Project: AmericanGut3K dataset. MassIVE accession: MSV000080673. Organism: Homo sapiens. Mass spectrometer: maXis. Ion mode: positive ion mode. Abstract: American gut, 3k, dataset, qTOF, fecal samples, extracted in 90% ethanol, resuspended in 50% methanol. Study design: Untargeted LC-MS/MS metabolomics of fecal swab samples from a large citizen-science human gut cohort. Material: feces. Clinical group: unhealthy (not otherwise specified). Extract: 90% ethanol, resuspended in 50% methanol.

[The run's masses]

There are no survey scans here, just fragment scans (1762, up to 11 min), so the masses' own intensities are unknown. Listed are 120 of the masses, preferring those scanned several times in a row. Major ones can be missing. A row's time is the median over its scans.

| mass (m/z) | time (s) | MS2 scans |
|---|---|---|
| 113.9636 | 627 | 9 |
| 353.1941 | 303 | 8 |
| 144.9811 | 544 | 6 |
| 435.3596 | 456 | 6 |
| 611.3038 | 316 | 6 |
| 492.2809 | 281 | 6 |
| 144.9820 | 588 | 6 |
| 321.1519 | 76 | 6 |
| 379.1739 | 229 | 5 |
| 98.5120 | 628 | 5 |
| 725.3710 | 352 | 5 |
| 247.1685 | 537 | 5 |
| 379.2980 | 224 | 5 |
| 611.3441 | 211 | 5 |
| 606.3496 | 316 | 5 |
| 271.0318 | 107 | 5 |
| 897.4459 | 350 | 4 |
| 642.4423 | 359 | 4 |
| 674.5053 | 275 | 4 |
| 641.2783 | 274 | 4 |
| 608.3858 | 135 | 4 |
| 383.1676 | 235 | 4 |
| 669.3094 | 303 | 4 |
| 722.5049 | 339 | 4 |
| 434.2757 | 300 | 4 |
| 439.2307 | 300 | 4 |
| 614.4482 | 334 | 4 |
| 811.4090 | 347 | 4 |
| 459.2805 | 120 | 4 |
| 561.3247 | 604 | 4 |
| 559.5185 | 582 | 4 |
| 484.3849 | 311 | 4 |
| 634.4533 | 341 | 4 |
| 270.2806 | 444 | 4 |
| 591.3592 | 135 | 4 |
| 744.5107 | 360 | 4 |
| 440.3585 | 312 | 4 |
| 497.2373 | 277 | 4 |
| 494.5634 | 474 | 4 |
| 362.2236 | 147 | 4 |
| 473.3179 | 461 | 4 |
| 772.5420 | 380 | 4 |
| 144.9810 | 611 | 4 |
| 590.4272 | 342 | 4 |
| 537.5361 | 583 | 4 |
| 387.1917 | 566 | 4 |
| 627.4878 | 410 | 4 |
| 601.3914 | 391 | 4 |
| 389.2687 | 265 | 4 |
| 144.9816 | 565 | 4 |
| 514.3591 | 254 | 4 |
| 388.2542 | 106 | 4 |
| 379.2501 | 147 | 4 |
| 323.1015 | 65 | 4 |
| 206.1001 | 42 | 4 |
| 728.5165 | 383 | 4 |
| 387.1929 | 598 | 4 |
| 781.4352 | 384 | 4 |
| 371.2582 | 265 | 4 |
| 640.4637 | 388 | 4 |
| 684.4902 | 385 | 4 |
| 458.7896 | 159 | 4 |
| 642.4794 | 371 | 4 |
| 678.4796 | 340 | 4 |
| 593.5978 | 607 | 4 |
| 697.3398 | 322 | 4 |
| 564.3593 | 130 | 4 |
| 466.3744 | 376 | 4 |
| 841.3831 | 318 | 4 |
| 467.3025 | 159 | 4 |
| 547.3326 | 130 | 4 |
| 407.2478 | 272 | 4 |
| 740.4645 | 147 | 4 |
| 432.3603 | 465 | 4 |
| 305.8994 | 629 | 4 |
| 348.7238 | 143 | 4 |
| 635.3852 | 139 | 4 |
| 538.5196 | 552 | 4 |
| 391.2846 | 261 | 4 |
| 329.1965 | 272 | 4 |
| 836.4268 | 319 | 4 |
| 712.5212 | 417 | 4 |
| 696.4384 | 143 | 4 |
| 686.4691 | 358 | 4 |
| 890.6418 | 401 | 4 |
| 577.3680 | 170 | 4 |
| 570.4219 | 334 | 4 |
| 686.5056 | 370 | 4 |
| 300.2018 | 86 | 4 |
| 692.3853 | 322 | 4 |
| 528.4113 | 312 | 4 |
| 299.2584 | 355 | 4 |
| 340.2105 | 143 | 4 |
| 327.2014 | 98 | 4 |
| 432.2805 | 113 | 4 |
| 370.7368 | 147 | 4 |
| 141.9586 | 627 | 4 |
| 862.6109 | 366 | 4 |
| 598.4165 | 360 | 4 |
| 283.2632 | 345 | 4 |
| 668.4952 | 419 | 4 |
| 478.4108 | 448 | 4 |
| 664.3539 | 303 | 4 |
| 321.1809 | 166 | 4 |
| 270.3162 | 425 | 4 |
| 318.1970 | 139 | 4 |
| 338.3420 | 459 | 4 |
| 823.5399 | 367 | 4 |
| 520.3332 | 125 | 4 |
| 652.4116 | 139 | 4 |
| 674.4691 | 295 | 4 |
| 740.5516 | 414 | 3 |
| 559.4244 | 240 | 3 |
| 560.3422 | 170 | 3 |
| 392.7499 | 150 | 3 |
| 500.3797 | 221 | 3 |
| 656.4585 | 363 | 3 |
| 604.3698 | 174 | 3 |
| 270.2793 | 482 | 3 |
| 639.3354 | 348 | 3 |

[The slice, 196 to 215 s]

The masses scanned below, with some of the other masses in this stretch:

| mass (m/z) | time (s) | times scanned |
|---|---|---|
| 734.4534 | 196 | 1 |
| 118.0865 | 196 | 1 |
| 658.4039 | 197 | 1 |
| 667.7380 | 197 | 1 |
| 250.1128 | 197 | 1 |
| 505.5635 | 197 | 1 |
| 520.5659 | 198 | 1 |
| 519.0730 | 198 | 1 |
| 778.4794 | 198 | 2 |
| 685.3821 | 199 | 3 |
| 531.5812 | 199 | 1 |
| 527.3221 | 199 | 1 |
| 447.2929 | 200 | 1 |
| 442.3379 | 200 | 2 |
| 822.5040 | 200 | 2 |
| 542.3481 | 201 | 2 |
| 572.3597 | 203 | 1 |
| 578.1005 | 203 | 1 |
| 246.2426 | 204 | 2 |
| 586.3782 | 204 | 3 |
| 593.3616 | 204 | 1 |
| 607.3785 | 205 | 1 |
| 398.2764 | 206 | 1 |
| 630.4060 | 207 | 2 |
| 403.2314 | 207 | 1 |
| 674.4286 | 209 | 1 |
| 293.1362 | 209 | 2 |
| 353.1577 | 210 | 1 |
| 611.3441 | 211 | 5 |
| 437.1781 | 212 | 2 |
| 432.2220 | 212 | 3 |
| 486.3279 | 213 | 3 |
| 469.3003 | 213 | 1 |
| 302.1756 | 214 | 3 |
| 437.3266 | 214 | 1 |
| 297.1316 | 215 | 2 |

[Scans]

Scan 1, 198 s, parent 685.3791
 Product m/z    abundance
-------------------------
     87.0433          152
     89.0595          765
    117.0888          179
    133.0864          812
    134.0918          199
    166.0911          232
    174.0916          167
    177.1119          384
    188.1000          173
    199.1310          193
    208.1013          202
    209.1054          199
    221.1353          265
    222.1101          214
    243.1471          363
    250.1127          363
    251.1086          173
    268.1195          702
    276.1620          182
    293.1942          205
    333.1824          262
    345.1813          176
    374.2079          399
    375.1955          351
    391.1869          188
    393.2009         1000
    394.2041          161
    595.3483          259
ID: Tentative composition C30H62NaO13S+.

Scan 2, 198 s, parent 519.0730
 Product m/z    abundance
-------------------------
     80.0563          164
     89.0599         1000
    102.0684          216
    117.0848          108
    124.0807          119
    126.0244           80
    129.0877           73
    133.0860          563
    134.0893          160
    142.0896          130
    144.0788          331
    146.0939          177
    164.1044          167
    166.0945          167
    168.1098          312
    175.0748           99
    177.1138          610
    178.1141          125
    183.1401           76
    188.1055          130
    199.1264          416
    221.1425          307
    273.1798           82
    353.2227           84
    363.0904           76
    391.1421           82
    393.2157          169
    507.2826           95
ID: By mass alone: 89.0599 C4H9O2+. No formula scored well. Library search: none.

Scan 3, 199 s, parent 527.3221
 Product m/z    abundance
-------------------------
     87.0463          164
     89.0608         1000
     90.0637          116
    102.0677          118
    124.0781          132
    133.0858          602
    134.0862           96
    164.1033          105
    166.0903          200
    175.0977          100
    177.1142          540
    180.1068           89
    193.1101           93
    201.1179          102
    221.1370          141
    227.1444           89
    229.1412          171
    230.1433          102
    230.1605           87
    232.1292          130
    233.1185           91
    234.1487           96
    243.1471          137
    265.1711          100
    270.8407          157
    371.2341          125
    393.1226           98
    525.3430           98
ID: Tentative composition C28H47O9+.

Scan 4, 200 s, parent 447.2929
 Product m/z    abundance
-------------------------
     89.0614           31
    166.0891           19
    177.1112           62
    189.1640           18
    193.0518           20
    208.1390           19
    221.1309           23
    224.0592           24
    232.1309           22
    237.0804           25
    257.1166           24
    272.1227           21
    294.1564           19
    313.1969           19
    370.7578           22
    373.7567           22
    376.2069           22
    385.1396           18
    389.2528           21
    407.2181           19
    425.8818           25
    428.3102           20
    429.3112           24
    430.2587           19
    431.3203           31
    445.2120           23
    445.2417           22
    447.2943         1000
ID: Tentative composition C21H44NaO8+. Another ion of the same compound would help confirm this.

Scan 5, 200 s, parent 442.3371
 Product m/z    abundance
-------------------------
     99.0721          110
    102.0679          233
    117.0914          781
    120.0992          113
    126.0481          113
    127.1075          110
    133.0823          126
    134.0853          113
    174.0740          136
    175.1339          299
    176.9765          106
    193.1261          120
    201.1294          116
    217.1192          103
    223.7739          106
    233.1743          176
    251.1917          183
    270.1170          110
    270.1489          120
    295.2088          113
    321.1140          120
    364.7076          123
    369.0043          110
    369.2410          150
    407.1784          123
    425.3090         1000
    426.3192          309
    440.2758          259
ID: Tentatively PPG (7), CC(O)COC(C)COC(C)COC(C)COC(C)COC(C)COC(C)CO (C21H44O8, [M+NH4]+).

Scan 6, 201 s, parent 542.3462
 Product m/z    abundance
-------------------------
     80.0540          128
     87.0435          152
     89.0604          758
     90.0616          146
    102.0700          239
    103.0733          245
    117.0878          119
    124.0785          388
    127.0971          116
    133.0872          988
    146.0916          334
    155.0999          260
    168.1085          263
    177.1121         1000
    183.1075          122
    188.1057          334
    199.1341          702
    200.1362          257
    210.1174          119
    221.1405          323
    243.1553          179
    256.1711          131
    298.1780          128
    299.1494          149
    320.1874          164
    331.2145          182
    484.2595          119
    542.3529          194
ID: By mass alone: 146.0916 C5H12N3O2+, 127.0971 C5H11N4+, 89.0604 C4H9O2+, 87.0435 C4H7O2+. No formula scored well. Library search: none.

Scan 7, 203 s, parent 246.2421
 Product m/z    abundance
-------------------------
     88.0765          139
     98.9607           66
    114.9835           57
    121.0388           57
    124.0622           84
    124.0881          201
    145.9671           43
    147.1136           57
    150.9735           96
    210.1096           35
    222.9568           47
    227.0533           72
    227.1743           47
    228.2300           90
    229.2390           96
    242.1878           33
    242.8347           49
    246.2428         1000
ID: C14H32NO2+; most likely C14H31NO2 as [M+H]+. No structure assigned.

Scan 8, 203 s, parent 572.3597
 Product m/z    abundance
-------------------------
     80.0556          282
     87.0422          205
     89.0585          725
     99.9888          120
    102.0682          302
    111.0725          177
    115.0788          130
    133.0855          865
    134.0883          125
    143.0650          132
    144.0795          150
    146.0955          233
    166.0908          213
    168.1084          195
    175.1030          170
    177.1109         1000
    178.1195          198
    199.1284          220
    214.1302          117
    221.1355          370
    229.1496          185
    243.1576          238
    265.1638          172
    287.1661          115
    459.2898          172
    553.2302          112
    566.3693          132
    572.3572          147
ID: By mass alone: 146.0955 C10H12N+, 89.0585 C4H9O2+. No formula scored well. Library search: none.

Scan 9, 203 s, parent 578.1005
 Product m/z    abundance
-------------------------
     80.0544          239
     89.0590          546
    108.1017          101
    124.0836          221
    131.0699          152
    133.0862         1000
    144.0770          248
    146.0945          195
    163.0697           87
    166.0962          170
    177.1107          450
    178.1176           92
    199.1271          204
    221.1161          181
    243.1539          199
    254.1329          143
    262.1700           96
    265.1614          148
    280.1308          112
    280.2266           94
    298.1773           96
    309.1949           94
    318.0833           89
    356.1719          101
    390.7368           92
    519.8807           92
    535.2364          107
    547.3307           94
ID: By mass alone: 89.0590 C4H9O2+. No formula scored well. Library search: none.

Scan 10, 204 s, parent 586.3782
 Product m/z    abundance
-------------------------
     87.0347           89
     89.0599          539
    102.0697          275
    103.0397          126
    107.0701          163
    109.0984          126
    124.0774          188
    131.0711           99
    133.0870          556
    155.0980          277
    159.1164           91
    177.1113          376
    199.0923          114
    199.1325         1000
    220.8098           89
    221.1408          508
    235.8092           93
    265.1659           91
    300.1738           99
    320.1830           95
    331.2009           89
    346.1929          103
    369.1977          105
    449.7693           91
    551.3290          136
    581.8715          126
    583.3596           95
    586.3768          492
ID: By mass alone: 159.1164 C12H15+, 107.0701 C4H11O3+, 103.0397 C4H7O3+, 89.0599 C4H9O2+. No formula scored well. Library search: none.

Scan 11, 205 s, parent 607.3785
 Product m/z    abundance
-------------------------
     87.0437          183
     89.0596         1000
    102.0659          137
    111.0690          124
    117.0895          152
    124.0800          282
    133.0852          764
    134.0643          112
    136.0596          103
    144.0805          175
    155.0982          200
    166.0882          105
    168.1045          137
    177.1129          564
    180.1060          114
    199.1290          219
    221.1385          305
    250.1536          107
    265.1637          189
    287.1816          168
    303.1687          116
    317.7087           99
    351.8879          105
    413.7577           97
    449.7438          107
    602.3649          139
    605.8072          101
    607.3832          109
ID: By mass alone: 144.0805 C10H10N+, 89.0596 C4H9O2+, 87.0437 C4H7O2+. No formula scored well. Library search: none.

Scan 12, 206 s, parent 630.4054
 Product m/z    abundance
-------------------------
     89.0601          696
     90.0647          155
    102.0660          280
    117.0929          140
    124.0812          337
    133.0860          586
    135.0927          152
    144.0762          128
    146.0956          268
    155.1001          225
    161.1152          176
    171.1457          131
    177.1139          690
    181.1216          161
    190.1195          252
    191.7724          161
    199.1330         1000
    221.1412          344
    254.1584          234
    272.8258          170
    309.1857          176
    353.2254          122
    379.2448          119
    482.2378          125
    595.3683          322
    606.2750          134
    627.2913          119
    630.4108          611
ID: Mass differences fit H2O + NH3 to 595.3683. By mass alone: 146.0956 C10H12N+, 89.0601 C4H9O2+. No formula scored well. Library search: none.

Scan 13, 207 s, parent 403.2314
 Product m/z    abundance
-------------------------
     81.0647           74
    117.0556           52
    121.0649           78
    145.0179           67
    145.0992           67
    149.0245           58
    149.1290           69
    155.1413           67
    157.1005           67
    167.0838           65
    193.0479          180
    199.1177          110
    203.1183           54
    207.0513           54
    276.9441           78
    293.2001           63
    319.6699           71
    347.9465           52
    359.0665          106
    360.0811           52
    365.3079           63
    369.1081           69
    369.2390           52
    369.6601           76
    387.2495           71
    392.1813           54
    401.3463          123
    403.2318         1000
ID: By mass alone: 157.1005 C12H13+, 121.0649 C8H9O+. No formula scored well. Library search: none.

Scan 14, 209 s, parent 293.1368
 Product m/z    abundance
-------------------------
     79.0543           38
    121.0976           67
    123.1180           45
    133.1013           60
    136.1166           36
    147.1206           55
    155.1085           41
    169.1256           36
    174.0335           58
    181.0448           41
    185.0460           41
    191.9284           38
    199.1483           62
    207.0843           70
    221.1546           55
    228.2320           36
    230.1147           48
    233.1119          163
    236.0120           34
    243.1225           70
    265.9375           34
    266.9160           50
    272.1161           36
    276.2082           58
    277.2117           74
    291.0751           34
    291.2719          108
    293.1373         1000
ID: By mass alone: 79.0543 C6H7+. No formula scored well. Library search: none.

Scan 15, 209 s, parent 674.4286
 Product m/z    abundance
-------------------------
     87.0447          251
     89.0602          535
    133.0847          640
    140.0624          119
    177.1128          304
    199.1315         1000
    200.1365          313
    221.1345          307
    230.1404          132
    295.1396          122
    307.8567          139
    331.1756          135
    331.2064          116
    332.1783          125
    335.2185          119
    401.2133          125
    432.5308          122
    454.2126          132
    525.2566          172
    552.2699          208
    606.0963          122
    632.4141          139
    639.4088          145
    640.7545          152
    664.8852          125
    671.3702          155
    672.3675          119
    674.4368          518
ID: Mass differences fit C2H2O to 632.4141. By mass alone: 89.0602 C4H9O2+, 87.0447 C4H7O2+. No formula scored well. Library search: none.

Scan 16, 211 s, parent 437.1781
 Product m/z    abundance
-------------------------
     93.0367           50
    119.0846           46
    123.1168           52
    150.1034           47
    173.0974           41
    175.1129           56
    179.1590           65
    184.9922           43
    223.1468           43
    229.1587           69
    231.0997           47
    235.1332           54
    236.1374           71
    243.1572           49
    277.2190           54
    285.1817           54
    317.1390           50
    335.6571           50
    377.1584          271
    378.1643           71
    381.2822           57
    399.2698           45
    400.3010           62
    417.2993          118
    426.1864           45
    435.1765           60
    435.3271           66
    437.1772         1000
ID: Tentative composition C20H30NaO9+.

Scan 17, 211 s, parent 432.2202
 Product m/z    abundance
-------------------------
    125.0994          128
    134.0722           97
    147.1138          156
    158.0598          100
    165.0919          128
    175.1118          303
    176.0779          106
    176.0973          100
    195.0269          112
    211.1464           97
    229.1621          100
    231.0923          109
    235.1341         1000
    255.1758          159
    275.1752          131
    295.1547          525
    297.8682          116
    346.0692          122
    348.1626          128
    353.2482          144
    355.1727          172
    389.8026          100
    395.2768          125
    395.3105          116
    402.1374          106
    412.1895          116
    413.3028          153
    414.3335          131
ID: Tentative composition C20H34NO9+. Another ion of the same compound would help confirm this.

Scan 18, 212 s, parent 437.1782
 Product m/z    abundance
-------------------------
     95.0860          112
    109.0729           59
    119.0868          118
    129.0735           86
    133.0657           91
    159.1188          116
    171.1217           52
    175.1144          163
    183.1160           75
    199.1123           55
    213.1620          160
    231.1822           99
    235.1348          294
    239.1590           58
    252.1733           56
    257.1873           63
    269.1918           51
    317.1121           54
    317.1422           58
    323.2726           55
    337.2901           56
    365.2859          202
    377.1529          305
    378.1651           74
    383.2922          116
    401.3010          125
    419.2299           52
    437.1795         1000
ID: Tentative composition C20H30NaO9+. A better scan would help confirm this.

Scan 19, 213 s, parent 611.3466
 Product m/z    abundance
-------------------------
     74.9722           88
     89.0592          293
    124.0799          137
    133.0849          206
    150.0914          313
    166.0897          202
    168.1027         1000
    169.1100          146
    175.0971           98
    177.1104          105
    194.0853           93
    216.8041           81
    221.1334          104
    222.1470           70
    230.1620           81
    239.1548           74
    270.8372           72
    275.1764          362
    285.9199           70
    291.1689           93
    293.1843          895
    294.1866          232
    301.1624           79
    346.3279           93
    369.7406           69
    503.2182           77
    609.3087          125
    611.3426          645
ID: C33H47N4O7+; most likely C33H46N4O7 as [M+H]+. No structure assigned. Class: Tetrapyrroles and derivatives. A better scan would help confirm this.
Peak formulas, by exact mass: 611.3426: C33H47N4O7+ (precursor); 293.1843: C16H25N2O3+; 291.1689: C16H23N2O3+; 275.1764: C16H23N2O2+; 239.1548: C16H19N2+; 221.1334: C17H17+; 150.0914: C9H12NO+

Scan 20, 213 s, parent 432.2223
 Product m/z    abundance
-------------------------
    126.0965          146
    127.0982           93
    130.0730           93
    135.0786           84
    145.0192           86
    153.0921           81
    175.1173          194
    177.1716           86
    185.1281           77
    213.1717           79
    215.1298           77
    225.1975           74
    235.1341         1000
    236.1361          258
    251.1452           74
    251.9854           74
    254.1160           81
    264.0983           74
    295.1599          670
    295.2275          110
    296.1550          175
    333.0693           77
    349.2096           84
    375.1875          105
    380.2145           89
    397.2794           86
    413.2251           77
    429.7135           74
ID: Tentative composition C20H34NO9+. Another ion of the same compound would help confirm this.

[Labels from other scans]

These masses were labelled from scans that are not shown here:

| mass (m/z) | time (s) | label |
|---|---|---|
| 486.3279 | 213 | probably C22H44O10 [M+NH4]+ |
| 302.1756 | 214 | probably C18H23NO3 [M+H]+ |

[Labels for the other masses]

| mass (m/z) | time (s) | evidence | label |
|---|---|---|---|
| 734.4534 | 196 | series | probably a PEG-type polymer or detergent, in a series with steps of C2H4O |
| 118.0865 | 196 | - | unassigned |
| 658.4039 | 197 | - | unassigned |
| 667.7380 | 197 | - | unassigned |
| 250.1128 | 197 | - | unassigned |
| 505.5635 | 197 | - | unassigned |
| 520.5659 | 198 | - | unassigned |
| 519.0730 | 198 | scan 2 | unassigned |
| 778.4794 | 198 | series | probably a PEG-type polymer or detergent, in a series with steps of C2H4O |
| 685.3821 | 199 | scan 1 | tentatively C30H62NaO13S+ |
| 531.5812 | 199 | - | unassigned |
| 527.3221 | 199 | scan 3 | tentatively C28H47O9+ |
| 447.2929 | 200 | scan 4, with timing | probably [M+Na]+ of the molecule that gives 442.3379 (tentatively PPG (7)), usually a lab contaminant |
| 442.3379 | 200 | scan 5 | tentatively PPG (7), C21H44O8 [M+NH4]+, usually a lab contaminant |
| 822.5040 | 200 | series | probably a PEG-type polymer or detergent, in a series with steps of C2H4O |
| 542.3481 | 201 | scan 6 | unassigned |
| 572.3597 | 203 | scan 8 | unassigned |
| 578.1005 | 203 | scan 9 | unassigned |
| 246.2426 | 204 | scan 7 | probably C14H31NO2 [M+H]+ |
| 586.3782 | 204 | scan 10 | unassigned |
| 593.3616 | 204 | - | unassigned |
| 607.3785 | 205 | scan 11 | unassigned |
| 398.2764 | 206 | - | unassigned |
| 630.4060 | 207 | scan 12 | unassigned |
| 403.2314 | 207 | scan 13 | unassigned |
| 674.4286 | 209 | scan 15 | unassigned |
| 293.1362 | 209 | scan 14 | unassigned |
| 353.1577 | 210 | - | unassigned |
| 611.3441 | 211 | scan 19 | probably C33H46N4O7 [M+H]+ |
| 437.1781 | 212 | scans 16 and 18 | tentatively C20H30NaO9+ |
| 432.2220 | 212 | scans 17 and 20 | tentatively C20H34NO9+ |
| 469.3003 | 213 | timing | probably [M+H]+ of the molecule that gives 486.3279 (C22H44O10) |
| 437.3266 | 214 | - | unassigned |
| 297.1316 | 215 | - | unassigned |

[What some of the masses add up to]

- At 200 s, 2 masses probably come from one molecule, tentatively PPG (7) (C21H44O8), usually a lab contaminant: 442.3379 [M+NH4]+ and 447.2929 [M+Na]+.
- At 213 s, 2 masses probably come from one molecule, C22H44O10: 486.3279 [M+NH4]+ and 469.3003 [M+H]+.